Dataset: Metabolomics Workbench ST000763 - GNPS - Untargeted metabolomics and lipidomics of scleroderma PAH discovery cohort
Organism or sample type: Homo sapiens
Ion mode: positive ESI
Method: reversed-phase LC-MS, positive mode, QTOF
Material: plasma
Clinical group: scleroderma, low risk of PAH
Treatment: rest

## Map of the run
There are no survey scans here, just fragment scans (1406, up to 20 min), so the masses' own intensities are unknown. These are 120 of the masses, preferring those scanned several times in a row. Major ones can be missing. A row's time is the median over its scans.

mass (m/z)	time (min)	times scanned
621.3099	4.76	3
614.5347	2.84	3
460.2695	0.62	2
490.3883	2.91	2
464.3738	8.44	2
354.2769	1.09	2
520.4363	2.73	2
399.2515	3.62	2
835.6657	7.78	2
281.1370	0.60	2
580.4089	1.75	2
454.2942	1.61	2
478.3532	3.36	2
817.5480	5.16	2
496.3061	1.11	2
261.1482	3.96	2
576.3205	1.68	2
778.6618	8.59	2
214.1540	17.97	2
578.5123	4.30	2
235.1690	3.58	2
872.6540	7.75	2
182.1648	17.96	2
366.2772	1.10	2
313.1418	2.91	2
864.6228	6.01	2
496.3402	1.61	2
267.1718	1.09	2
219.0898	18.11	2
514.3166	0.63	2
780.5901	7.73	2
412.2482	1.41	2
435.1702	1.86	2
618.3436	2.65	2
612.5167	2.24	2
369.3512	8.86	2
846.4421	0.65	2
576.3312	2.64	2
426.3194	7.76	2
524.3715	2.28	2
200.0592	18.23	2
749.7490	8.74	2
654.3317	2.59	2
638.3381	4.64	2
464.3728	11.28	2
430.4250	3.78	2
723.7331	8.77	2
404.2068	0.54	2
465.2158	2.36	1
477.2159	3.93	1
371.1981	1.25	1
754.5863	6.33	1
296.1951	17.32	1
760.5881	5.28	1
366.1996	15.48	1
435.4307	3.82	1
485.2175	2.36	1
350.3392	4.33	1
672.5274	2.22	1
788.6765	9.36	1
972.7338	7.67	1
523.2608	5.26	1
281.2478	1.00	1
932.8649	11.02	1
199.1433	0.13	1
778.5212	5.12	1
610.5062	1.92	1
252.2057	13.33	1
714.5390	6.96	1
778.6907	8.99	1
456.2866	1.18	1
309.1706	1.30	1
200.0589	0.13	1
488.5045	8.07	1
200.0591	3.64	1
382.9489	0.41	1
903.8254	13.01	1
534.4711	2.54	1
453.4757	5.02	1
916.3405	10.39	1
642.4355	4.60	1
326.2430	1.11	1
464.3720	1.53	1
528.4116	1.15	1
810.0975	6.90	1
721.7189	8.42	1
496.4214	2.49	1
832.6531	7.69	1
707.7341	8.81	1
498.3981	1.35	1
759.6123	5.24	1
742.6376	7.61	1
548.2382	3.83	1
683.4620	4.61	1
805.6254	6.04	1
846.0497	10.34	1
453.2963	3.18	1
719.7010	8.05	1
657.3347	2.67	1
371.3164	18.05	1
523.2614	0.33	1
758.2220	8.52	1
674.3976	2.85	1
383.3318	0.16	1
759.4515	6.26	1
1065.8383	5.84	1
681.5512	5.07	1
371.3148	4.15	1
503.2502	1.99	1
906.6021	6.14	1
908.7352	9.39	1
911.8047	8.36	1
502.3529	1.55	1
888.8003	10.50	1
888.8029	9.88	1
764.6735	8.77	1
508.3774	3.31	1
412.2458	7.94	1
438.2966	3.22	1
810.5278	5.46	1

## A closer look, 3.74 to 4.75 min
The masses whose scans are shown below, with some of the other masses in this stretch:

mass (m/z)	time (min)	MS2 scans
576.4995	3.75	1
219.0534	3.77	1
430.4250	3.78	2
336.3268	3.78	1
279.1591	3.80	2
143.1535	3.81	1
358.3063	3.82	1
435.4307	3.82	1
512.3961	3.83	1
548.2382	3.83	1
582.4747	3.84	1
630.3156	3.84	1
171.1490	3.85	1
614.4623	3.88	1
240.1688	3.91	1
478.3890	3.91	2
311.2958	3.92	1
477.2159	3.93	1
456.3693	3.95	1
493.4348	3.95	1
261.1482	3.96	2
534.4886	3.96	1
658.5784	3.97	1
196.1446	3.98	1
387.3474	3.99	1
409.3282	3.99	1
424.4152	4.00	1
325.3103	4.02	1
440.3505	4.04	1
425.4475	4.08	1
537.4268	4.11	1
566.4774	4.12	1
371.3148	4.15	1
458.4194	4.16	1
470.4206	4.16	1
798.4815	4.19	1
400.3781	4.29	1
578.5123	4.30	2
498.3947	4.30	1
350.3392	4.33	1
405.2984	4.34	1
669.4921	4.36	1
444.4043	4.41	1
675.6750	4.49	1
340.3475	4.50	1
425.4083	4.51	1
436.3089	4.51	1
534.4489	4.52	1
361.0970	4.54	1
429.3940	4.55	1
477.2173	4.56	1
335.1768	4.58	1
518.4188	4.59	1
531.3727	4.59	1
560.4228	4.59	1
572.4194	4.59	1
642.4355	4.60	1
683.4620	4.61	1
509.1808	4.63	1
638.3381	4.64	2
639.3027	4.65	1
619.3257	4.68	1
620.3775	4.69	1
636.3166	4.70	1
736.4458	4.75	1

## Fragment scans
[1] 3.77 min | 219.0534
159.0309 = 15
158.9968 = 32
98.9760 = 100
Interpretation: Likely metal adduct ion. Estimated probability 0.60.

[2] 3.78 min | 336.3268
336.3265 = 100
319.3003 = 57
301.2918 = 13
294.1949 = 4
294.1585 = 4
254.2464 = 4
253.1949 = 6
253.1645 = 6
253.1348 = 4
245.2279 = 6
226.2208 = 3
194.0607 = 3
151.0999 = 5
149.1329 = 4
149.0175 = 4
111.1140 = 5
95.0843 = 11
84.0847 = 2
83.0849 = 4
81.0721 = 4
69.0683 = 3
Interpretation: Ion formula probably C22H42NO+. Estimated probability 0.87.
Peak assignments:
- 83.0849: C6H11+
- 149.1329: C11H17+
- 254.2464: C16H32NO+ loss of C6H10
- 319.3003: C22H39O+ loss of NH3
- 336.3265: C22H42NO+ precursor

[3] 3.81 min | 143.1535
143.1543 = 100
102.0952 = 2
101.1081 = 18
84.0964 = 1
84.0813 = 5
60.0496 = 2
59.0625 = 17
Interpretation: Likely formula C8H18N2 ([M+H]+, ion C8H19N2+). Estimated probability 0.87. Likely class: Organonitrogen compounds.
Peak assignments:
- 84.0813: C5H10N+ loss of C3H9N
- 101.1081: C5H13N2+ loss of C3H6
- 143.1543: C8H19N2+ precursor
Structure candidates for C8H18N2 [M+H]+, most likely first:
- N,N'-di(propan-2-yl)ethene-1,2-diamine, CC(C)NC=CNC(C)C 0.06
- N,N'-di(propan-2-yl)ethanimidamide, CC(=NC(C)C)NC(C)C 0.06
- something else 0.88

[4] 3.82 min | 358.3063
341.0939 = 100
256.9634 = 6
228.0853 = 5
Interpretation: Ion formula probably C22H41NNaO+. Another ion of the same compound would help confirm this. Much of the strong signal is not assigned to this ion.

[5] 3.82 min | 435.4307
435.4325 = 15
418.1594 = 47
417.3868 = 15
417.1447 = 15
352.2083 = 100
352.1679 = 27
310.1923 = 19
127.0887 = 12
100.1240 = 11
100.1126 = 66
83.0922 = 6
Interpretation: Ion formula probably C28H55N2O+. A better scan would help confirm this.

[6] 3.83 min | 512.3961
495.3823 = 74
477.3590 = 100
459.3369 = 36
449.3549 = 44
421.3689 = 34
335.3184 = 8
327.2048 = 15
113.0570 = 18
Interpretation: The ion is C29H54NO6+. A better scan would help confirm this.

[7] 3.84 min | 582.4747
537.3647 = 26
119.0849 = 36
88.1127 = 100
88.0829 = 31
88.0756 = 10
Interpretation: Fragments with one fitting formula: 88.1127 C5H14N+, 88.0756 C4H10NO+. No confident formula. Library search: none.

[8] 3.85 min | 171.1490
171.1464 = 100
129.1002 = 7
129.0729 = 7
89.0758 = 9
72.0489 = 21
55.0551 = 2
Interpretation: Ion formula probably C9H19N2O+. The call may need more than this one scan.

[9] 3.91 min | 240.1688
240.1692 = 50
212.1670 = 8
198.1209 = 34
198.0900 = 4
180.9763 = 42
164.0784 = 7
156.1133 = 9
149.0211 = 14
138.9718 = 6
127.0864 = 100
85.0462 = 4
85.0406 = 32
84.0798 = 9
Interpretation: Neutral losses: C3H6 to 198.1209. Fragments with one fitting formula: 84.0798 C5H10N+. No confident formula. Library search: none.

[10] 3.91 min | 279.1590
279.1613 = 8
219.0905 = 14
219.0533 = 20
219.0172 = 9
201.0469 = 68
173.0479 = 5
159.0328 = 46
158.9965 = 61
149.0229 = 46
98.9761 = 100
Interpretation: Probably not a sample metabolite as such: calcium adduct ion, CaC10H27N2O4+. Estimated probability 0.73.

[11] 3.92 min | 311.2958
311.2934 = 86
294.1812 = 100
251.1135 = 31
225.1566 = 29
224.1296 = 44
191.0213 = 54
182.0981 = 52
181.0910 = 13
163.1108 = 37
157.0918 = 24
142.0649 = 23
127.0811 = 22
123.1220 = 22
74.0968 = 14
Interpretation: Ion formula probably C20H39O2+. A better scan would help confirm this.

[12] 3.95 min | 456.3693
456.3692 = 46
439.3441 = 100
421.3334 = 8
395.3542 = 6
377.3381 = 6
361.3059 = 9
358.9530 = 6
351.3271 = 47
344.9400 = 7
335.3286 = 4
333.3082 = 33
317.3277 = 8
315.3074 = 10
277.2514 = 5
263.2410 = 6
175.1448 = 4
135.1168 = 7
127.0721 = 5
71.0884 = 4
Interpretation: Likely formula C26H46O5 ([M+NH4]+, ion C26H50NO5+). A better scan would help confirm this. Estimated probability 0.82.
Peak assignments:
- 135.1168: C10H15+
- 277.2514: C19H33O+
- 351.3271: C23H43O2+
- 395.3542: C25H47O3+ loss of CH3NO2
- 421.3334: C26H45O4+ loss of H2O + NH3
- 439.3441: C26H47O5+ loss of NH3
- 456.3692: C26H50NO5+ precursor
Structure candidates for C26H46O5 [M+NH4]+, most likely first:
- CCCCCCCCCCCCCCCCCC=C1CC(CO)(COC(C)=O)OC1=O 0.19
- something else 0.81

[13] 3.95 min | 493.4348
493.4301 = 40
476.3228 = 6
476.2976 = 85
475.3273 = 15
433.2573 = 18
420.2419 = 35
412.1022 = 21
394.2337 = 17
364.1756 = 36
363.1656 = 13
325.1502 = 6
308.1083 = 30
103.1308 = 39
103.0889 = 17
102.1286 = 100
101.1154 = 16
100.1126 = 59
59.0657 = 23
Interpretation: Fragments with one fitting formula: 102.1286 C6H16N+, 100.1126 C6H14N+. No confident formula. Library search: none.

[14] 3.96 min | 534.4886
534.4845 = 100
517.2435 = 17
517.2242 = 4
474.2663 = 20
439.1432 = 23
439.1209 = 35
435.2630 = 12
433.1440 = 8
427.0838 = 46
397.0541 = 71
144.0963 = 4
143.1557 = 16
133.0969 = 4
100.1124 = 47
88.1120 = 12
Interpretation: Fragments with one fitting formula: 133.0969 C5H13N2O2+, 100.1124 C6H14N+, 88.1120 C5H14N+. No confident formula. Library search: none.

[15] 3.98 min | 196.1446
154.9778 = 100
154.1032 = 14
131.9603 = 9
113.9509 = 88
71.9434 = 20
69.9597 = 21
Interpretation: Ion formula probably C10H18N3O+. Another ion of the same compound would help confirm this. Much of the strong signal is not assigned to this ion.

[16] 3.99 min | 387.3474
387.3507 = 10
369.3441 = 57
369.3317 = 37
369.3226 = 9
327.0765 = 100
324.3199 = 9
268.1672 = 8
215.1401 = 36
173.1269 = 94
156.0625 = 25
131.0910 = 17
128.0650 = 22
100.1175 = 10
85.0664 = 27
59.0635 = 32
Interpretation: Likely formula C23H46O4 ([M+H]+, ion C23H47O4+). Much of the strong signal is not assigned to this ion.

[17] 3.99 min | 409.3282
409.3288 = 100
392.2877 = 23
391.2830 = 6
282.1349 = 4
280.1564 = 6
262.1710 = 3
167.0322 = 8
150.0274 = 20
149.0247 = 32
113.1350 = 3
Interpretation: Comes out with scan 16, and the two masses fit one molecule, C23H46O4, as [M+H]+ there and [M+Na]+ here. That would make the ion C23H46NaO4+.

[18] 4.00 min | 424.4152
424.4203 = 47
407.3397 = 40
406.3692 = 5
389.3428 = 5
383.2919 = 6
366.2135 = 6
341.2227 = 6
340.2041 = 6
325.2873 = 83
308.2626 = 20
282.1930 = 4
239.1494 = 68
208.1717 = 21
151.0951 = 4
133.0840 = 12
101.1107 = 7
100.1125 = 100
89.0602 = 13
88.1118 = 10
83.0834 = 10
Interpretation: Ion formula probably C27H54NO2+.

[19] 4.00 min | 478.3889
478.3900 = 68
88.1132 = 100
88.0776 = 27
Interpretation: Ion formula probably C29H52NO4+. Estimated probability 0.81.
Peak assignments:
- 88.1132: C5H14N+
- 478.3900: C29H52NO4+ precursor

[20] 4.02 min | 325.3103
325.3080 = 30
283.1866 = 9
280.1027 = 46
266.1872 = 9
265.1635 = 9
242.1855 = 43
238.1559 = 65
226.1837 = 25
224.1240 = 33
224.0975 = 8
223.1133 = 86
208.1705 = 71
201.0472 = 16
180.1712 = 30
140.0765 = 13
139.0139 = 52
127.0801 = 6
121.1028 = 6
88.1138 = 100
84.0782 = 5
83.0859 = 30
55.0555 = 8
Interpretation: Ion formula probably C21H41O2+. Another ion of the same compound would help confirm this. Much of the strong signal is not assigned to this ion.

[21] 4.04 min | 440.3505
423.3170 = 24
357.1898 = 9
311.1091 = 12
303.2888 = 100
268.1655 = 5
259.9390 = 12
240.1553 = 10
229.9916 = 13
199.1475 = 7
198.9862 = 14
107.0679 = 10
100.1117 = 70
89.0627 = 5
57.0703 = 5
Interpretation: Fragments with one fitting formula: 100.1117 C6H14N+, 57.0703 C4H9+. No confident formula. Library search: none.

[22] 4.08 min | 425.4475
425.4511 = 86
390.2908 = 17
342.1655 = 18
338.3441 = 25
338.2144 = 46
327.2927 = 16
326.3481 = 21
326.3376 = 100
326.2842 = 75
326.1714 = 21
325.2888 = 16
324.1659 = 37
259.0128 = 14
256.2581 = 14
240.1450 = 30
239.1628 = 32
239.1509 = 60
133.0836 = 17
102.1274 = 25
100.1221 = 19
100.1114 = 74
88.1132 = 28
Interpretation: Ion formula probably C27H57N2O+. A better scan would help confirm this.

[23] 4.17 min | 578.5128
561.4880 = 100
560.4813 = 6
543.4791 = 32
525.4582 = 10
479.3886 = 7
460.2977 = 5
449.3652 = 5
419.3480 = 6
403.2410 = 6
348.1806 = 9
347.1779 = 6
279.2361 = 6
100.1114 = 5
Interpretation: Neutral losses: NH3 to 561.4880. Tentative formulas, best first: C36H68NO4+ 0.65. The first would be C36H64O4 as [M+NH4]+. If C36H68NO4+: fragments: 561.4880 C36H65O4+, 543.4791 C36H63O3+, 449.3652 C28H49O4+. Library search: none.

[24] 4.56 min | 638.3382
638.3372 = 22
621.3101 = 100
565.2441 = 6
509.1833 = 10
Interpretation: Ion formula probably C33H54NO7P2+. Estimated probability 0.59.
Peak assignments:
- 509.1833: C25H35O7P2+
- 621.3101: C33H51O7P2+ loss of NH3
- 638.3372: C33H54NO7P2+ precursor
Structure candidates for C33H50O7P2 [M+NH4]+, most likely first:
- CC(C)(C)c1ccc(OP2OCC3(CO2)COP(=O)(Oc2ccc(C(C)(C)C)cc2C(C)(C)C)OC3)c(C(C)(C)C)c1 0.39
- something else 0.61

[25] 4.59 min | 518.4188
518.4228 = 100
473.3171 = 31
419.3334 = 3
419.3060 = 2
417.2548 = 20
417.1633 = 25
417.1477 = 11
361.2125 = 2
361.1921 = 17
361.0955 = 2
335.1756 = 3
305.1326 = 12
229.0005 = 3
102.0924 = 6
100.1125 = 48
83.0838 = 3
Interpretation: Fragments with one fitting formula: 102.0924 C5H12NO+, 100.1125 C6H14N+. No confident formula. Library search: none.

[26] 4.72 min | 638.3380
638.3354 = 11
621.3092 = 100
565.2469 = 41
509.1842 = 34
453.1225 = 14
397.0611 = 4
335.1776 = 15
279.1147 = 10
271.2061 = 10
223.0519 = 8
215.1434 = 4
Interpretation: Ion formula probably C33H54NO7P2+. Estimated probability 0.59.
Peak assignments:
- 215.1434: C15H19O+
- 223.0519: C11H12O3P+
- 271.2061: C19H27O+
- 279.1147: C15H20O3P+
- 397.0611: C17H19O7P2+
- 453.1225: C21H27O7P2+
- 509.1842: C25H35O7P2+
- 565.2469: C29H43O7P2+ loss of C4H11N
- 621.3092: C33H51O7P2+ loss of NH3
- 638.3354: C33H54NO7P2+ precursor
Structure candidates for C33H50O7P2 [M+NH4]+, most likely first:
- CC(C)(C)c1ccc(OP2OCC3(CO2)COP(=O)(Oc2ccc(C(C)(C)C)cc2C(C)(C)C)OC3)c(C(C)(C)C)c1 0.39
- something else 0.61

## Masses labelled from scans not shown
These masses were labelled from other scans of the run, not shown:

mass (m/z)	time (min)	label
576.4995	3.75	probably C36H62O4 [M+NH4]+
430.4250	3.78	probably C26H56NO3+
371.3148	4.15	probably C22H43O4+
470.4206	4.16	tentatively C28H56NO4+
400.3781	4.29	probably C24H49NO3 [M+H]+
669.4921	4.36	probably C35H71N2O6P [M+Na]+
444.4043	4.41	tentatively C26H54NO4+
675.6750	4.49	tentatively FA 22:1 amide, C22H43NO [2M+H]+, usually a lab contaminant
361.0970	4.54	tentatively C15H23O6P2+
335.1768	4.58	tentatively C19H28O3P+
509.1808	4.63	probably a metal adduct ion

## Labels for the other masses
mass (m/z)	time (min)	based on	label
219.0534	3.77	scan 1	probably a metal adduct ion
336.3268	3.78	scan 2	tentatively C22H42NO+
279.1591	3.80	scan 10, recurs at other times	probably a calcium adduct ion (perhaps background, or a peak's tail)
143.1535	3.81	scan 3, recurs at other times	probably C8H18N2 [M+H]+ (perhaps background, or a peak's tail)
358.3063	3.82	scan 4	tentatively C22H41NNaO+ (the spectrum may be mixed)
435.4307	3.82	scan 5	tentatively C28H55N2O+
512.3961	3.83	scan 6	probably C29H54NO6+
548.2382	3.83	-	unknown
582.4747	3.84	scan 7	unknown
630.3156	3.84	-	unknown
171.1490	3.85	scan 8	tentatively C9H19N2O+
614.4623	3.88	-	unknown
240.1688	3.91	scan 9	unknown
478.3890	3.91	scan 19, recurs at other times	tentatively C29H52NO4+ (perhaps background, or a peak's tail)
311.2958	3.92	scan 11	tentatively C20H39O2+
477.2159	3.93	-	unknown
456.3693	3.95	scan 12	probably C26H46O5 [M+NH4]+
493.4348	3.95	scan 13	unknown
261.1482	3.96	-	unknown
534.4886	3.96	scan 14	unknown
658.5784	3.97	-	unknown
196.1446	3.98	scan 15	tentatively C10H18N3O+ (the spectrum may be mixed)
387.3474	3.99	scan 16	probably C23H46O4 [M+H]+ (the spectrum may be mixed)
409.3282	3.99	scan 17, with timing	probably [M+Na]+ of the molecule that gives 387.3474 (C23H46O4)
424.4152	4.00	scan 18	tentatively C27H54NO2+
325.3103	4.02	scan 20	tentatively C21H41O2+ (the spectrum may be mixed)
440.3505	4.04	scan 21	unknown
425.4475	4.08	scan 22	tentatively C27H57N2O+
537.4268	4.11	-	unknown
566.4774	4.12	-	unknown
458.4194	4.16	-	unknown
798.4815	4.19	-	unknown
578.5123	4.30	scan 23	unknown
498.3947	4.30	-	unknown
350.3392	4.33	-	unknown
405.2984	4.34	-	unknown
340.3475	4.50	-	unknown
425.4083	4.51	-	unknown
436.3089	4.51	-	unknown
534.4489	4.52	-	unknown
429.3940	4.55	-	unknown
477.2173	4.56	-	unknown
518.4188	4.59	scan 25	unknown
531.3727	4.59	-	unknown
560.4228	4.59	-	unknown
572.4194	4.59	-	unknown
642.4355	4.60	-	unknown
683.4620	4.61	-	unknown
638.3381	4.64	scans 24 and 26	tentatively C33H54NO7P2+
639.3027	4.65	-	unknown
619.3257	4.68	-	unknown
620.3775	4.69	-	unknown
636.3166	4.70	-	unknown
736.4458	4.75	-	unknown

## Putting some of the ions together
- At 3.99 min, 2 masses probably come from one molecule, C23H46O4: 387.3474 [M+H]+ and 409.3282 [M+Na]+.